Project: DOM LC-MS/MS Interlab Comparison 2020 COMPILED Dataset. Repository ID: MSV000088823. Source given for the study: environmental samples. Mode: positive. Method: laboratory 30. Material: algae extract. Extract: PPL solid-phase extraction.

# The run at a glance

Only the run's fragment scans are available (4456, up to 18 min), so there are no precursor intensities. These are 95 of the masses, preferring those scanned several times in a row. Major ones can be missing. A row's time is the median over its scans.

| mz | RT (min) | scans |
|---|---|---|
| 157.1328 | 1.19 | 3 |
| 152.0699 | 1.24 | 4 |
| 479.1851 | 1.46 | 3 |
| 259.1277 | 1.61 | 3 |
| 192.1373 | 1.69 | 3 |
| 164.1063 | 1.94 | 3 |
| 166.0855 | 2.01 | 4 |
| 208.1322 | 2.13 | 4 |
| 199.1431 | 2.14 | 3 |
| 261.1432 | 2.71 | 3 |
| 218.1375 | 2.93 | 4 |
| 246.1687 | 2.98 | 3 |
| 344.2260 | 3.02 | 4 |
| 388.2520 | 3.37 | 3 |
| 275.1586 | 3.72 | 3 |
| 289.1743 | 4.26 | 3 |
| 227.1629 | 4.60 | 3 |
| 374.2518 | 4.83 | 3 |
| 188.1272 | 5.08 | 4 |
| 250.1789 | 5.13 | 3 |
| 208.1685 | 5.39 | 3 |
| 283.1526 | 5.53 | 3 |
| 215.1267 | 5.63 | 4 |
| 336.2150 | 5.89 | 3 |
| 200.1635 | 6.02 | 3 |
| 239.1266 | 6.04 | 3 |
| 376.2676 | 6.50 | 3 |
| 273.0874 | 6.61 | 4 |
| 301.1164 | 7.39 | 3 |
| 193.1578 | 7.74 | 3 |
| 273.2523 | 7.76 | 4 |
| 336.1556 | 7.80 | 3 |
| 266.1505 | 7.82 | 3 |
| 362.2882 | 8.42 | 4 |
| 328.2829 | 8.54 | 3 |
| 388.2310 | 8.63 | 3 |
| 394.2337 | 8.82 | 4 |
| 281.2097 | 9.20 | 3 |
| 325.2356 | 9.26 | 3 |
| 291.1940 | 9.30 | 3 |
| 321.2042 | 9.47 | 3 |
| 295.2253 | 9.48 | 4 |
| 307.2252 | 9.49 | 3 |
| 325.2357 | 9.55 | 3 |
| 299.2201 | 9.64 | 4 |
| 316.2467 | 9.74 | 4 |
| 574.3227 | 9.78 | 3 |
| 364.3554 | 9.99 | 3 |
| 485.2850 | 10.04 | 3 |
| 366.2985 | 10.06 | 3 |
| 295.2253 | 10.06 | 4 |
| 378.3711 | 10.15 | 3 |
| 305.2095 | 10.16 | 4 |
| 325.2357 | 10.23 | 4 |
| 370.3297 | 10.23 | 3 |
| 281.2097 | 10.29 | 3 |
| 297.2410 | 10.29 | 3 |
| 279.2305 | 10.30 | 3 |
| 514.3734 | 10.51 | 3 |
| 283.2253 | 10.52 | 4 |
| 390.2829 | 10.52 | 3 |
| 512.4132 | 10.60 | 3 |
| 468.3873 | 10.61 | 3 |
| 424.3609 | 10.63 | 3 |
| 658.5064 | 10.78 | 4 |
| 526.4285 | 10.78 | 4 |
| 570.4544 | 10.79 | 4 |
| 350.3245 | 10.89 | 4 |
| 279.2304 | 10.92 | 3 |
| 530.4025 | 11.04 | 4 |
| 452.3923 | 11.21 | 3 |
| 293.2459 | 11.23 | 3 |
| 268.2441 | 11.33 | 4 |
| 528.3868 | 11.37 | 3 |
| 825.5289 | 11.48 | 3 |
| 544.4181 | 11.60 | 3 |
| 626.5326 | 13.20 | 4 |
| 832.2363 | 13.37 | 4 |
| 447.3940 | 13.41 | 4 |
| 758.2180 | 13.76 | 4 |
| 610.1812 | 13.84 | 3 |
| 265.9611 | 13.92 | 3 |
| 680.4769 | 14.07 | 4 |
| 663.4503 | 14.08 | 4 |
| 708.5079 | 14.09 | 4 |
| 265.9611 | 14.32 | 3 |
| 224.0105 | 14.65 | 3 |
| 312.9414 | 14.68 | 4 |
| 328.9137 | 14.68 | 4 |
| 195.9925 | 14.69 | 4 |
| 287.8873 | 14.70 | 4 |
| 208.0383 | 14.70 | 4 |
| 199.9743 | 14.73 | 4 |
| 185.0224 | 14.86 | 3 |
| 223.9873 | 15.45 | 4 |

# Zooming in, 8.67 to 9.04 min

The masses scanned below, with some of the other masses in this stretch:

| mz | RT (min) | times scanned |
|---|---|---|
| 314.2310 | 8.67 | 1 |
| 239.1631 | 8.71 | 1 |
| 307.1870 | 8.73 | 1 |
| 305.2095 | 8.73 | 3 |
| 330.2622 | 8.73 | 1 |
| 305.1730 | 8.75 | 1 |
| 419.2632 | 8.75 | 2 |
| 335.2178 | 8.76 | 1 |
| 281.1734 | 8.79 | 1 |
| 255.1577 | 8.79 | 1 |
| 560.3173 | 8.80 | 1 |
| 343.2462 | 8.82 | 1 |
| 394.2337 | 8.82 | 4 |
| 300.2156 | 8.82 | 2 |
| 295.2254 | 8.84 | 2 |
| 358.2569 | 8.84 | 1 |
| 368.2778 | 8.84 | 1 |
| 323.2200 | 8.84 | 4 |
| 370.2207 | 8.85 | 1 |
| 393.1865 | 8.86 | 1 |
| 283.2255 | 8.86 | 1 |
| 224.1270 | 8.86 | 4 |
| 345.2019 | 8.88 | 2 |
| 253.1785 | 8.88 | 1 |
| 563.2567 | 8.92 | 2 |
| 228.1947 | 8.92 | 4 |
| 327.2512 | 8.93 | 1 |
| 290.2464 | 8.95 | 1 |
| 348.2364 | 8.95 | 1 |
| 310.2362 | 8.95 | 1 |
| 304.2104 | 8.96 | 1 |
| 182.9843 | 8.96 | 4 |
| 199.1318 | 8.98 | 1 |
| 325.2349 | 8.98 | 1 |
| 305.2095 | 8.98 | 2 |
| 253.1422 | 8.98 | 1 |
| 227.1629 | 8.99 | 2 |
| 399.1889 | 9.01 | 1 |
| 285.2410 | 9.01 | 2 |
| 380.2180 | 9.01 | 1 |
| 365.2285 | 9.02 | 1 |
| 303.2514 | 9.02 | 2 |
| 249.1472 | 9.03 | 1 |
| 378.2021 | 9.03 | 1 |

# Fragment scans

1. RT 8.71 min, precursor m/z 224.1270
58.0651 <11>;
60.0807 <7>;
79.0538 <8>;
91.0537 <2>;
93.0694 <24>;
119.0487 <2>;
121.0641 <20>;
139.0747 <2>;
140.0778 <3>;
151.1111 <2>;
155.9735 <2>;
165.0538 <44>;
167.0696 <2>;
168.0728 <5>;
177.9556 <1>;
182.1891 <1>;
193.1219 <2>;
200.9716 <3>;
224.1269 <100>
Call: Composition C12H18NO3+; not identified further. Estimated probability 1.00.
Peak formulas, by exact mass: 58.0651 C3H8N+; 60.0807 C3H10N+; 79.0538 C6H7+; 91.0537 C7H7+; 93.0694 C7H9+; 119.0487 C8H7O+; 121.0641 C8H9O+; 151.1111 C10H15O+ loss of C2H3NO2; 165.0538 C9H9O3+ loss of C3H9N; 167.0696 C9H11O3+ loss of C3H7N; 224.1269 precursor
Ranked candidates for C12H18NO3 [M]+: 0.10 tyrosine betaine, C[N+](C)(C)C(Cc1ccc(O)cc1)C(=O)O; 0.05 C[N+](C)(C)CC(OC(=O)O)c1ccccc1 (in silico); 0.85 none of these

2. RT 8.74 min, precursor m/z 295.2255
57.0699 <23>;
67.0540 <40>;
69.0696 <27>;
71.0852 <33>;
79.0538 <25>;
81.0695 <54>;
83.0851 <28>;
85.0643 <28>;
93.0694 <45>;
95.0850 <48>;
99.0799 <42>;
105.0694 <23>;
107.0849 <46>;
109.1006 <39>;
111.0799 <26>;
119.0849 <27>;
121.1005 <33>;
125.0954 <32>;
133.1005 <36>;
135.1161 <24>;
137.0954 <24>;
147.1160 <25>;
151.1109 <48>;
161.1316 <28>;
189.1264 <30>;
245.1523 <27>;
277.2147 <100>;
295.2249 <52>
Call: Composition C18H31O3+; not identified further. Estimated probability 1.00.
Peak formulas, by exact mass: 57.0699 C4H9+; 67.0540 C5H7+; 69.0696 C5H9+; 71.0852 C5H11+; 79.0538 C6H7+; 81.0695 C6H9+; 83.0851 C6H11+; 85.0643 C5H9O+; 93.0694 C7H9+; 95.0850 C7H11+; 99.0799 C6H11O+; 105.0694 C8H9+; 107.0849 C8H11+; 109.1006 C8H13+; 111.0799 C7H11O+; 119.0849 C9H11+; 121.1005 C9H13+; 125.0954 C8H13O+; 133.1005 C10H13+; 135.1161 C10H15+; 137.0954 C9H13O+; 147.1160 C11H15+; 151.1109 C10H15O+; 161.1316 C12H17+; 277.2147 C18H29O2+ loss of H2O; 295.2249 precursor

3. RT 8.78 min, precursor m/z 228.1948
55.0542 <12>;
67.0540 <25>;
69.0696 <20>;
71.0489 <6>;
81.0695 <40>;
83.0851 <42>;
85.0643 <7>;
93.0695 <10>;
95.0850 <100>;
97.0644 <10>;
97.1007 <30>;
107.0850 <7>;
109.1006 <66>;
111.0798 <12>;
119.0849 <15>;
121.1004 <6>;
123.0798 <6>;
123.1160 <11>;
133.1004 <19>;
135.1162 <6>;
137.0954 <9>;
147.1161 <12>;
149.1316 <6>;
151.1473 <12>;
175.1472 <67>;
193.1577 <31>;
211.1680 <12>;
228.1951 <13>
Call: Composition C13H26NO2+; not identified further. Estimated probability 1.00. Class: Fatty Acyls.
Peak formulas, by exact mass: 55.0542 C4H7+; 67.0540 C5H7+; 69.0696 C5H9+; 71.0489 C4H7O+; 81.0695 C6H9+; 83.0851 C6H11+; 85.0643 C5H9O+; 93.0695 C7H9+; 95.0850 C7H11+; 97.0644 C6H9O+; 97.1007 C7H13+; 107.0850 C8H11+; 109.1006 C8H13+; 111.0798 C7H11O+; 119.0849 C9H11+; 121.1004 C9H13+; 123.0798 C8H11O+; 123.1160 C9H15+; 133.1004 C10H13+; 135.1162 C10H15+; 147.1161 C11H15+; 149.1316 C11H17+; 151.1473 C11H19+ loss of C2H7NO2; 175.1472 C13H19+ loss of 2 H2O + NH3; 193.1577 C13H21O+ loss of H2O + NH3; 211.1680 C13H23O2+ loss of NH3; 228.1951 precursor

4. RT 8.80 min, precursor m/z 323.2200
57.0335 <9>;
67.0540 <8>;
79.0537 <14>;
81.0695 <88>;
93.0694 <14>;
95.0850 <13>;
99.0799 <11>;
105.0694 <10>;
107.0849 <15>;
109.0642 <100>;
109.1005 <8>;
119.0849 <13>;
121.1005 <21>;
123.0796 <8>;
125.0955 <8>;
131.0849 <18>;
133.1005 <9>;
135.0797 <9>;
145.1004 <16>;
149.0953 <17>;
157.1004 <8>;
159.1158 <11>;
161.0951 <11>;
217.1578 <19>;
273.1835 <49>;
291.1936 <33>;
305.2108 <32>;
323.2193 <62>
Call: Composition C19H31O4+; not identified further. Estimated probability 1.00.
Peak formulas, by exact mass: 57.0335 C3H5O+; 67.0540 C5H7+; 79.0537 C6H7+; 81.0695 C6H9+; 93.0694 C7H9+; 95.0850 C7H11+; 99.0799 C6H11O+; 105.0694 C8H9+; 107.0849 C8H11+; 109.0642 C7H9O+; 109.1005 C8H13+; 119.0849 C9H11+; 121.1005 C9H13+; 123.0796 C8H11O+; 125.0955 C8H13O+; 131.0849 C10H11+; 133.1005 C10H13+; 135.0797 C9H11O+; 145.1004 C11H13+; 149.0953 C10H13O+; 157.1004 C12H13+; 159.1158 C12H15+; 161.0951 C11H13O+; 217.1578 C15H21O+; 273.1835 C18H25O2+; 291.1936 C18H27O3+ loss of CH4O; 323.2193 precursor

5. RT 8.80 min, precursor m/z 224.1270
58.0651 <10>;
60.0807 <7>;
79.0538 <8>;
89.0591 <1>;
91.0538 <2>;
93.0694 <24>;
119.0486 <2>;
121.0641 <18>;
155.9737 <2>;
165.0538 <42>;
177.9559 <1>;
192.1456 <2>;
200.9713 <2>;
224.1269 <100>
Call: Composition C12H18NO3+; not identified further. Estimated probability 1.00.
Peak formulas, by exact mass: 58.0651 C3H8N+; 60.0807 C3H10N+; 79.0538 C6H7+; 91.0538 C7H7+; 93.0694 C7H9+; 119.0486 C8H7O+; 121.0641 C8H9O+; 165.0538 C9H9O3+ loss of C3H9N; 224.1269 precursor

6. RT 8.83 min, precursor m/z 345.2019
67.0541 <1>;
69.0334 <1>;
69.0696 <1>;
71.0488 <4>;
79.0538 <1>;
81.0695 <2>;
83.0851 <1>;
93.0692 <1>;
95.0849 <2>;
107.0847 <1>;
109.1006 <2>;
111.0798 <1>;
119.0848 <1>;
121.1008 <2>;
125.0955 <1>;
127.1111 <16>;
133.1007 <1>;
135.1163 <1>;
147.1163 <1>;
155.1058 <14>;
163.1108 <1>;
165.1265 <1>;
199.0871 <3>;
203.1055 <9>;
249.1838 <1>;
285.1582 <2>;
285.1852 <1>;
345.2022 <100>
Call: Composition C19H30NaO4+; not identified further. Another ion of the same compound would help confirm this. Estimated probability 0.97.
Peak formulas, by exact mass: 67.0541 C5H7+; 69.0334 C4H5O+; 69.0696 C5H9+; 71.0488 C4H7O+; 79.0538 C6H7+; 81.0695 C6H9+; 83.0851 C6H11+; 93.0692 C7H9+; 95.0849 C7H11+; 107.0847 C8H11+; 109.1006 C8H13+; 111.0798 C7H11O+; 119.0848 C9H11+; 121.1008 C9H13+; 125.0955 C8H13O+; 127.1111 C8H15O+; 133.1007 C10H13+; 135.1163 C10H15+; 147.1163 C11H15+; 155.1058 C9H15O2+; 163.1108 C11H15O+; 165.1265 C11H17O+; 203.1055 C13H15O2+; 249.1838 C16H25O2+ loss of C3H5NaO2; 345.2022 precursor

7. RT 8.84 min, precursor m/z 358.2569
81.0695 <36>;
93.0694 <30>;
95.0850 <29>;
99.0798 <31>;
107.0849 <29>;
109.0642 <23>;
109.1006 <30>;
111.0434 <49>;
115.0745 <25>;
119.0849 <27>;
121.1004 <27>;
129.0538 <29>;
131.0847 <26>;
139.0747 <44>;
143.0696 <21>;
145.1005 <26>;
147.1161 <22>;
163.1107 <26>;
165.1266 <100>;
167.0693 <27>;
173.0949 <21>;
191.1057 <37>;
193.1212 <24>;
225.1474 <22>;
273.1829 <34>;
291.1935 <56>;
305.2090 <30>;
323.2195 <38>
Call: Composition C19H36NO5+; not identified further. Estimated probability 0.99.
Peak formulas, by exact mass: 81.0695 C6H9+; 93.0694 C7H9+; 95.0850 C7H11+; 99.0798 C6H11O+; 107.0849 C8H11+; 109.0642 C7H9O+; 109.1006 C8H13+; 111.0434 C6H7O2+; 115.0745 C6H11O2+; 119.0849 C9H11+; 121.1004 C9H13+; 129.0538 C6H9O3+; 131.0847 C10H11+; 139.0747 C8H11O2+; 143.0696 C7H11O3+; 145.1005 C11H13+; 147.1161 C11H15+; 163.1107 C11H15O+; 165.1266 C11H17O+; 167.0693 C9H11O3+; 173.0949 C12H13O+; 191.1057 C12H15O2+; 193.1212 C12H17O2+; 225.1474 C13H21O3+; 273.1829 C18H25O2+; 291.1935 C18H27O3+; 305.2090 C19H29O3+ loss of 2 H2O + NH3; 323.2195 C19H31O4+ loss of H2O + NH3

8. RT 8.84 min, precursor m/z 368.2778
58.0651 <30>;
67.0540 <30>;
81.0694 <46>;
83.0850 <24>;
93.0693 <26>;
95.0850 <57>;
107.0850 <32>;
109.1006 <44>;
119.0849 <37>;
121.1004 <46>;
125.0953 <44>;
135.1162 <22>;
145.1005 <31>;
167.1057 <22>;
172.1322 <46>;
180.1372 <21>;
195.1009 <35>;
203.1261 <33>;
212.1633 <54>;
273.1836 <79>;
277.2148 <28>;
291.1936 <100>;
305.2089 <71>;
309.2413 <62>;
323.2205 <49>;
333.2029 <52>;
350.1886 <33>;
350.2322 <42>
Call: Tentative composition C21H38NO4+. Estimated probability 0.86.
Peak formulas, by exact mass: 67.0540 C5H7+; 81.0694 C6H9+; 83.0850 C6H11+; 93.0693 C7H9+; 95.0850 C7H11+; 107.0850 C8H11+; 109.1006 C8H13+; 119.0849 C9H11+; 121.1004 C9H13+; 125.0953 C8H13O+; 135.1162 C10H15+; 145.1005 C11H13+; 167.1057 C10H15O2+; 172.1322 C9H18NO2+; 180.1372 C11H18NO+; 195.1009 C11H15O3+; 203.1261 C10H19O4+; 212.1633 C12H22NO2+; 273.1836 C18H25O2+; 277.2148 C18H29O2+ loss of C3H9NO2; 291.1936 C18H27O3+; 305.2089 C19H29O3+; 309.2413 C19H33O3+ loss of C2H5NO; 323.2205 C19H31O4+ loss of C2H7N

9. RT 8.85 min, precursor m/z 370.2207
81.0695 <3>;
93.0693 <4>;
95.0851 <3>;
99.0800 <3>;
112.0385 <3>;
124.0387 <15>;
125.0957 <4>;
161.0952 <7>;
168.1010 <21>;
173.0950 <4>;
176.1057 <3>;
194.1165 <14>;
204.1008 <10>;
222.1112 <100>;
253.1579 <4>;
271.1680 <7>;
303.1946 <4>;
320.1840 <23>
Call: Tentative composition C19H32NO6+. Estimated probability 0.82.
Peak formulas, by exact mass: 93.0693 C7H9+; 124.0387 C6H6NO2+; 161.0952 C11H13O+; 168.1010 C9H14NO2+; 173.0950 C12H13O+; 194.1165 C11H16NO2+; 222.1112 C12H16NO3+; 271.1680 C18H23O2+; 320.1840 C18H26NO4+

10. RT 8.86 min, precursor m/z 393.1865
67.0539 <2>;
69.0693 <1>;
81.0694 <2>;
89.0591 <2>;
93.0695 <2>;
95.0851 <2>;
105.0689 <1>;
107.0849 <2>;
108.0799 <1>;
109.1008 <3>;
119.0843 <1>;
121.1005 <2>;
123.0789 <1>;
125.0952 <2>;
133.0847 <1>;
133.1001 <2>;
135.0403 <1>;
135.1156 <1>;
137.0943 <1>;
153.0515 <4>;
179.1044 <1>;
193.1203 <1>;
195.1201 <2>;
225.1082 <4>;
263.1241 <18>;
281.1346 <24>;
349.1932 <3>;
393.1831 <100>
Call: By mass alone: 133.1001 C10H13+, 125.0952 C8H13O+, 121.1005 C9H13+, 109.1008 C8H13+, 107.0849 C8H11+, 95.0851 C7H11+, 93.0695 C7H9+, 89.0591 C4H9O2+, 81.0694 C6H9+, 67.0539 C5H7+. Formula candidates: C19H30NaO7+ 0.19. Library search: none.

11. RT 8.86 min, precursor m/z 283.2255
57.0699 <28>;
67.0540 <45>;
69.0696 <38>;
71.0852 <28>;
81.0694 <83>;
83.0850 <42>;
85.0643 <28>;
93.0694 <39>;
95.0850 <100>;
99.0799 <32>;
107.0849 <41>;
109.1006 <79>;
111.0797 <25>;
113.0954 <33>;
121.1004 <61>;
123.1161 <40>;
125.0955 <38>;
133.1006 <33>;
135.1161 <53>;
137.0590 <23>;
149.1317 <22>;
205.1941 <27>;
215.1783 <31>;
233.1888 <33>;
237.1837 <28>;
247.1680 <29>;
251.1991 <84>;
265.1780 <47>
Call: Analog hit: FA 18:3;O | [M+H]+ | delta -12.0000 | -C. That gives C17H30O3 ([M+H]+). Treat the relationship as a lead only.
Peak formulas, by exact mass: 57.0699 C4H9+; 67.0540 C5H7+; 69.0696 C5H9+; 71.0852 C5H11+; 81.0694 C6H9+; 83.0850 C6H11+; 85.0643 C5H9O+; 93.0694 C7H9+; 95.0850 C7H11+; 99.0799 C6H11O+; 107.0849 C8H11+; 109.1006 C8H13+; 111.0797 C7H11O+; 113.0954 C7H13O+; 121.1004 C9H13+; 123.1161 C9H15+; 125.0955 C8H13O+; 133.1006 C10H13+; 135.1161 C10H15+; 149.1317 C11H17+

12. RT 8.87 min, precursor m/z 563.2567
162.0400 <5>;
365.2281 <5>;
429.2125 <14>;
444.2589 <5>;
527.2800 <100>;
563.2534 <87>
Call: Precursor loses HCl to 527.2800. By mass alone: 162.0400 C6H4N5O+. Formula candidates: C23H40ClN6O8+ 0.08. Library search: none.

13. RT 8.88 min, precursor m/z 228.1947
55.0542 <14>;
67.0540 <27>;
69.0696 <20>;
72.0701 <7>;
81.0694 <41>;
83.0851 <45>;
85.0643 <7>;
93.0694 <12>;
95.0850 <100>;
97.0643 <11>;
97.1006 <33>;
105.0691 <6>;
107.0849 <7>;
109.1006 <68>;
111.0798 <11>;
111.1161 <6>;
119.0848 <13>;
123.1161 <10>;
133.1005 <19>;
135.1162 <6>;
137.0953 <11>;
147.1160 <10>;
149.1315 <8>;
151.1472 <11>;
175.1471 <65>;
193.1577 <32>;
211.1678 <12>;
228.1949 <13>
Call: Composition C13H26NO2+; not identified further. Estimated probability 1.00. Class: Fatty Acyls.
Peak formulas, by exact mass: 55.0542 C4H7+; 67.0540 C5H7+; 69.0696 C5H9+; 81.0694 C6H9+; 83.0851 C6H11+; 85.0643 C5H9O+; 93.0694 C7H9+; 95.0850 C7H11+; 97.0643 C6H9O+; 97.1006 C7H13+; 105.0691 C8H9+; 107.0849 C8H11+; 109.1006 C8H13+; 111.0798 C7H11O+; 111.1161 C8H15+; 119.0848 C9H11+; 123.1161 C9H15+; 133.1005 C10H13+; 135.1162 C10H15+; 147.1160 C11H15+; 149.1315 C11H17+; 151.1472 C11H19+ loss of C2H7NO2; 175.1471 C13H19+ loss of 2 H2O + NH3; 193.1577 C13H21O+ loss of H2O + NH3; 211.1678 C13H23O2+ loss of NH3; 228.1949 precursor

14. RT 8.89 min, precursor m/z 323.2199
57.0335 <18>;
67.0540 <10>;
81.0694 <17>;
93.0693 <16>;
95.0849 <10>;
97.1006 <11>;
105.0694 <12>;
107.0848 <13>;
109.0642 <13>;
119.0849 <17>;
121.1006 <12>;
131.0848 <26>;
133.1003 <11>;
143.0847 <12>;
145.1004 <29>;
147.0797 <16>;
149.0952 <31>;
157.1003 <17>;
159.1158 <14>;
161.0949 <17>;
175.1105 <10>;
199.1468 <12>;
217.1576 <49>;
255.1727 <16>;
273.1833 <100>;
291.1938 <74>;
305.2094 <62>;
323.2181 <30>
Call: Composition C19H31O4+; not identified further. Estimated probability 1.00.
Peak formulas, by exact mass: 57.0335 C3H5O+; 67.0540 C5H7+; 81.0694 C6H9+; 93.0693 C7H9+; 95.0849 C7H11+; 97.1006 C7H13+; 105.0694 C8H9+; 107.0848 C8H11+; 109.0642 C7H9O+; 119.0849 C9H11+; 121.1006 C9H13+; 131.0848 C10H11+; 133.1003 C10H13+; 143.0847 C11H11+; 145.1004 C11H13+; 147.0797 C10H11O+; 149.0952 C10H13O+; 157.1003 C12H13+; 159.1158 C12H15+; 161.0949 C11H13O+; 175.1105 C12H15O+; 217.1576 C15H21O+; 255.1727 C18H23O+; 273.1833 C18H25O2+; 291.1938 C18H27O3+ loss of CH4O; 305.2094 C19H29O3+ loss of H2O; 323.2181 precursor

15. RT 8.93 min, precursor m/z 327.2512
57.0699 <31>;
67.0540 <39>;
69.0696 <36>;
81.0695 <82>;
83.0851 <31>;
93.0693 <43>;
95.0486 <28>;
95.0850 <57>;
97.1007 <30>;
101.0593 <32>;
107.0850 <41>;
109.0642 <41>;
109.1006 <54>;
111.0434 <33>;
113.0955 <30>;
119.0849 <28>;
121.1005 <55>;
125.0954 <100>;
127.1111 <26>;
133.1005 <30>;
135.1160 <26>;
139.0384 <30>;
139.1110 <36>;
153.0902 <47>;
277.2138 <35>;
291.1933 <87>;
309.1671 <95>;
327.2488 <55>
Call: By mass alone: 153.0902 C9H13O2+, 139.1110 C9H15O+, 135.1160 C10H15+, 127.1111 C8H15O+, 125.0954 C8H13O+, 121.1005 C9H13+, 119.0849 C9H11+, 113.0955 C7H13O+, 111.0434 C6H7O2+, 109.1006 C8H13+, 109.0642 C7H9O+, 107.0850 C8H11+, 101.0593 C5H9O2+, 97.1007 C7H13+, 95.0850 C7H11+, 95.0486 C6H7O+, 93.0693 C7H9+, 83.0851 C6H11+, 81.0695 C6H9+, 69.0696 C5H9+, 67.0540 C5H7+, 57.0699 C4H9+. No formula scored well. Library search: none.

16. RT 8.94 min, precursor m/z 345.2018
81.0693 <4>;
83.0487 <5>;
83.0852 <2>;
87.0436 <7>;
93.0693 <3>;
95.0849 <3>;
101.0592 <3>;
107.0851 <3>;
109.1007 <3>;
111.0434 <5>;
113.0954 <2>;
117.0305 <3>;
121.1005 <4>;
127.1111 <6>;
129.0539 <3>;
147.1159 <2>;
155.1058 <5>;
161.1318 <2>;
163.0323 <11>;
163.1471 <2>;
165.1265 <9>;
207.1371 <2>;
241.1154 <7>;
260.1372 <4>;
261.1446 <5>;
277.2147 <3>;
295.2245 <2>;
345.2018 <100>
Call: Composition C19H30NaO4+; not identified further. Another ion of the same compound would help confirm this. Estimated probability 0.96.
Peak formulas, by exact mass: 81.0693 C6H9+; 83.0487 C5H7O+; 83.0852 C6H11+; 87.0436 C4H7O2+; 93.0693 C7H9+; 95.0849 C7H11+; 101.0592 C5H9O2+; 107.0851 C8H11+; 109.1007 C8H13+; 111.0434 C6H7O2+; 113.0954 C7H13O+; 117.0305 C6H6NaO+; 121.1005 C9H13+; 127.1111 C8H15O+; 129.0539 C6H9O3+; 147.1159 C11H15+; 155.1058 C9H15O2+; 161.1318 C12H17+; 163.1471 C12H19+; 165.1265 C11H17O+; 207.1371 C13H19O2+; 260.1372 C14H21NaO3+•; 261.1446 C14H22NaO3+ loss of C5H8O; 277.2147 C18H29O2+ loss of CHNaO2; 345.2018 precursor

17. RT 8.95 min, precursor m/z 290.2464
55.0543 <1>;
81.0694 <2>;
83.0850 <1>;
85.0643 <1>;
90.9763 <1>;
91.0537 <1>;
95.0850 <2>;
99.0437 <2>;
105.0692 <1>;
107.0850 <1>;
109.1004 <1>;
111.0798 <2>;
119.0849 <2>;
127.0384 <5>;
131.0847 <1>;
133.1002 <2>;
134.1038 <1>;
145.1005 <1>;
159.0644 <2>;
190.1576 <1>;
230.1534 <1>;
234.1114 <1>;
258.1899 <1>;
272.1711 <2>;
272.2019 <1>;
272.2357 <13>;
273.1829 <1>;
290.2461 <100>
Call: Tentative composition C19H32NO+. Estimated probability 0.86.
Peak formulas, by exact mass: 55.0543 C4H7+; 81.0694 C6H9+; 83.0850 C6H11+; 85.0643 C5H9O+; 91.0537 C7H7+; 95.0850 C7H11+; 105.0692 C8H9+; 107.0850 C8H11+; 109.1004 C8H13+; 111.0798 C7H11O+; 119.0849 C9H11+; 131.0847 C10H11+; 133.1002 C10H13+; 145.1005 C11H13+; 190.1576 C13H20N+; 272.2357 C19H30N+ loss of H2O; 290.2461 precursor

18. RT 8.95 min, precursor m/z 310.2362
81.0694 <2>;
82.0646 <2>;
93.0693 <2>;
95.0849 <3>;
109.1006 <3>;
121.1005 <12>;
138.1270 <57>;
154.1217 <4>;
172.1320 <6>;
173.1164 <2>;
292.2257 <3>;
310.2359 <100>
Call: Composition C18H32NO3+; not identified further. Estimated probability 0.99.
Peak formulas, by exact mass: 95.0849 C7H11+; 109.1006 C8H13+; 121.1005 C9H13+; 138.1270 C9H16N+; 154.1217 C9H16NO+; 172.1320 C9H18NO2+; 173.1164 C9H17O3+; 292.2257 C18H30NO2+ loss of H2O; 310.2359 precursor

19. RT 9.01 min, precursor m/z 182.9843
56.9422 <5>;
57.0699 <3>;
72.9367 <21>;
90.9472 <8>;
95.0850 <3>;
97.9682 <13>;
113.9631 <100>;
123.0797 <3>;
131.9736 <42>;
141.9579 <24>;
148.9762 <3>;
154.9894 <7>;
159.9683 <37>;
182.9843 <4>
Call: Likely inorganic or metal-containing ion. Estimated probability 0.80.

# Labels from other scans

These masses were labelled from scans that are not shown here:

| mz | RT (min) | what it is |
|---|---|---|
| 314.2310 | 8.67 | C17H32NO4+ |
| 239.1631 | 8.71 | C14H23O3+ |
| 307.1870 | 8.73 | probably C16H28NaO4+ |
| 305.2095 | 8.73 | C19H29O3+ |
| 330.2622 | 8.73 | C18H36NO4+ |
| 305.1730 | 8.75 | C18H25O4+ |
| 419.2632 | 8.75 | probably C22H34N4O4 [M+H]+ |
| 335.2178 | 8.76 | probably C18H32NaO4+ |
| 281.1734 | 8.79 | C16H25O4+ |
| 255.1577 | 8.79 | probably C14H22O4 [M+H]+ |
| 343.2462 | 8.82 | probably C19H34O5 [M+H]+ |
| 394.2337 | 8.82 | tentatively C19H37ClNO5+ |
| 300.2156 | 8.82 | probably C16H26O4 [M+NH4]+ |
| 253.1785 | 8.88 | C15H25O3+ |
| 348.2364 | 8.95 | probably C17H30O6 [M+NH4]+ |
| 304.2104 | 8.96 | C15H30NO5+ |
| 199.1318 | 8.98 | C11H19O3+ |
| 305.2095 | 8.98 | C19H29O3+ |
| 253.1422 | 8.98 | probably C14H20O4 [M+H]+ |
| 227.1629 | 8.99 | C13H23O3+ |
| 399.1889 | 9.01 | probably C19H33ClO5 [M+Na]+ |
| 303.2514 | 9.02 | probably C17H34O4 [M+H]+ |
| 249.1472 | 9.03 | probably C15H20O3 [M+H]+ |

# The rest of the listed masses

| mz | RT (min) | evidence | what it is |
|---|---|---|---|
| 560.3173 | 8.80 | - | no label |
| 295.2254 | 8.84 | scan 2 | C18H31O3+ |
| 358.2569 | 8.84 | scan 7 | C19H36NO5+ |
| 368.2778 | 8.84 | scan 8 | tentatively C21H38NO4+ |
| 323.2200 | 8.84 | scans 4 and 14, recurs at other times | C19H31O4+ (perhaps background, or a peak's tail) |
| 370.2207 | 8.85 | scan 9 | tentatively C19H32NO6+ |
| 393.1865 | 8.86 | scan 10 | no label |
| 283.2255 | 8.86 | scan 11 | probably C17H30O3 [M+H]+ |
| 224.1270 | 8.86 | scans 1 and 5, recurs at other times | C12H18NO3+ (perhaps background, or a peak's tail) |
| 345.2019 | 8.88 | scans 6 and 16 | probably C19H30NaO4+ |
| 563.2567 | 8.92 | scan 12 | no label |
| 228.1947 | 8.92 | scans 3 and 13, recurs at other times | C13H26NO2+ (perhaps background, or a peak's tail) |
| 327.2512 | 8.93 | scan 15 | no label |
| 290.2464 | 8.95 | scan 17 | tentatively C19H32NO+ |
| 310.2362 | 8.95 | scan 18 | C18H32NO3+ |
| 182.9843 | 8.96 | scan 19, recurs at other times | probably an inorganic or metal-containing ion (perhaps background, or a peak's tail) |
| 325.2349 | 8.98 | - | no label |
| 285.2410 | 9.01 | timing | probably [M+H-H2O]+ of the molecule that gives 303.2514 (C17H34O4) |
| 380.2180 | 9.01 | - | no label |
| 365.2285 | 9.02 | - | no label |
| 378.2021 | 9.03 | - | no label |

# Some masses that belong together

- At 9.02 min, 2 masses probably come from one molecule, C17H34O4: 303.2514 [M+H]+ and 285.2410 [M+H-H2O]+.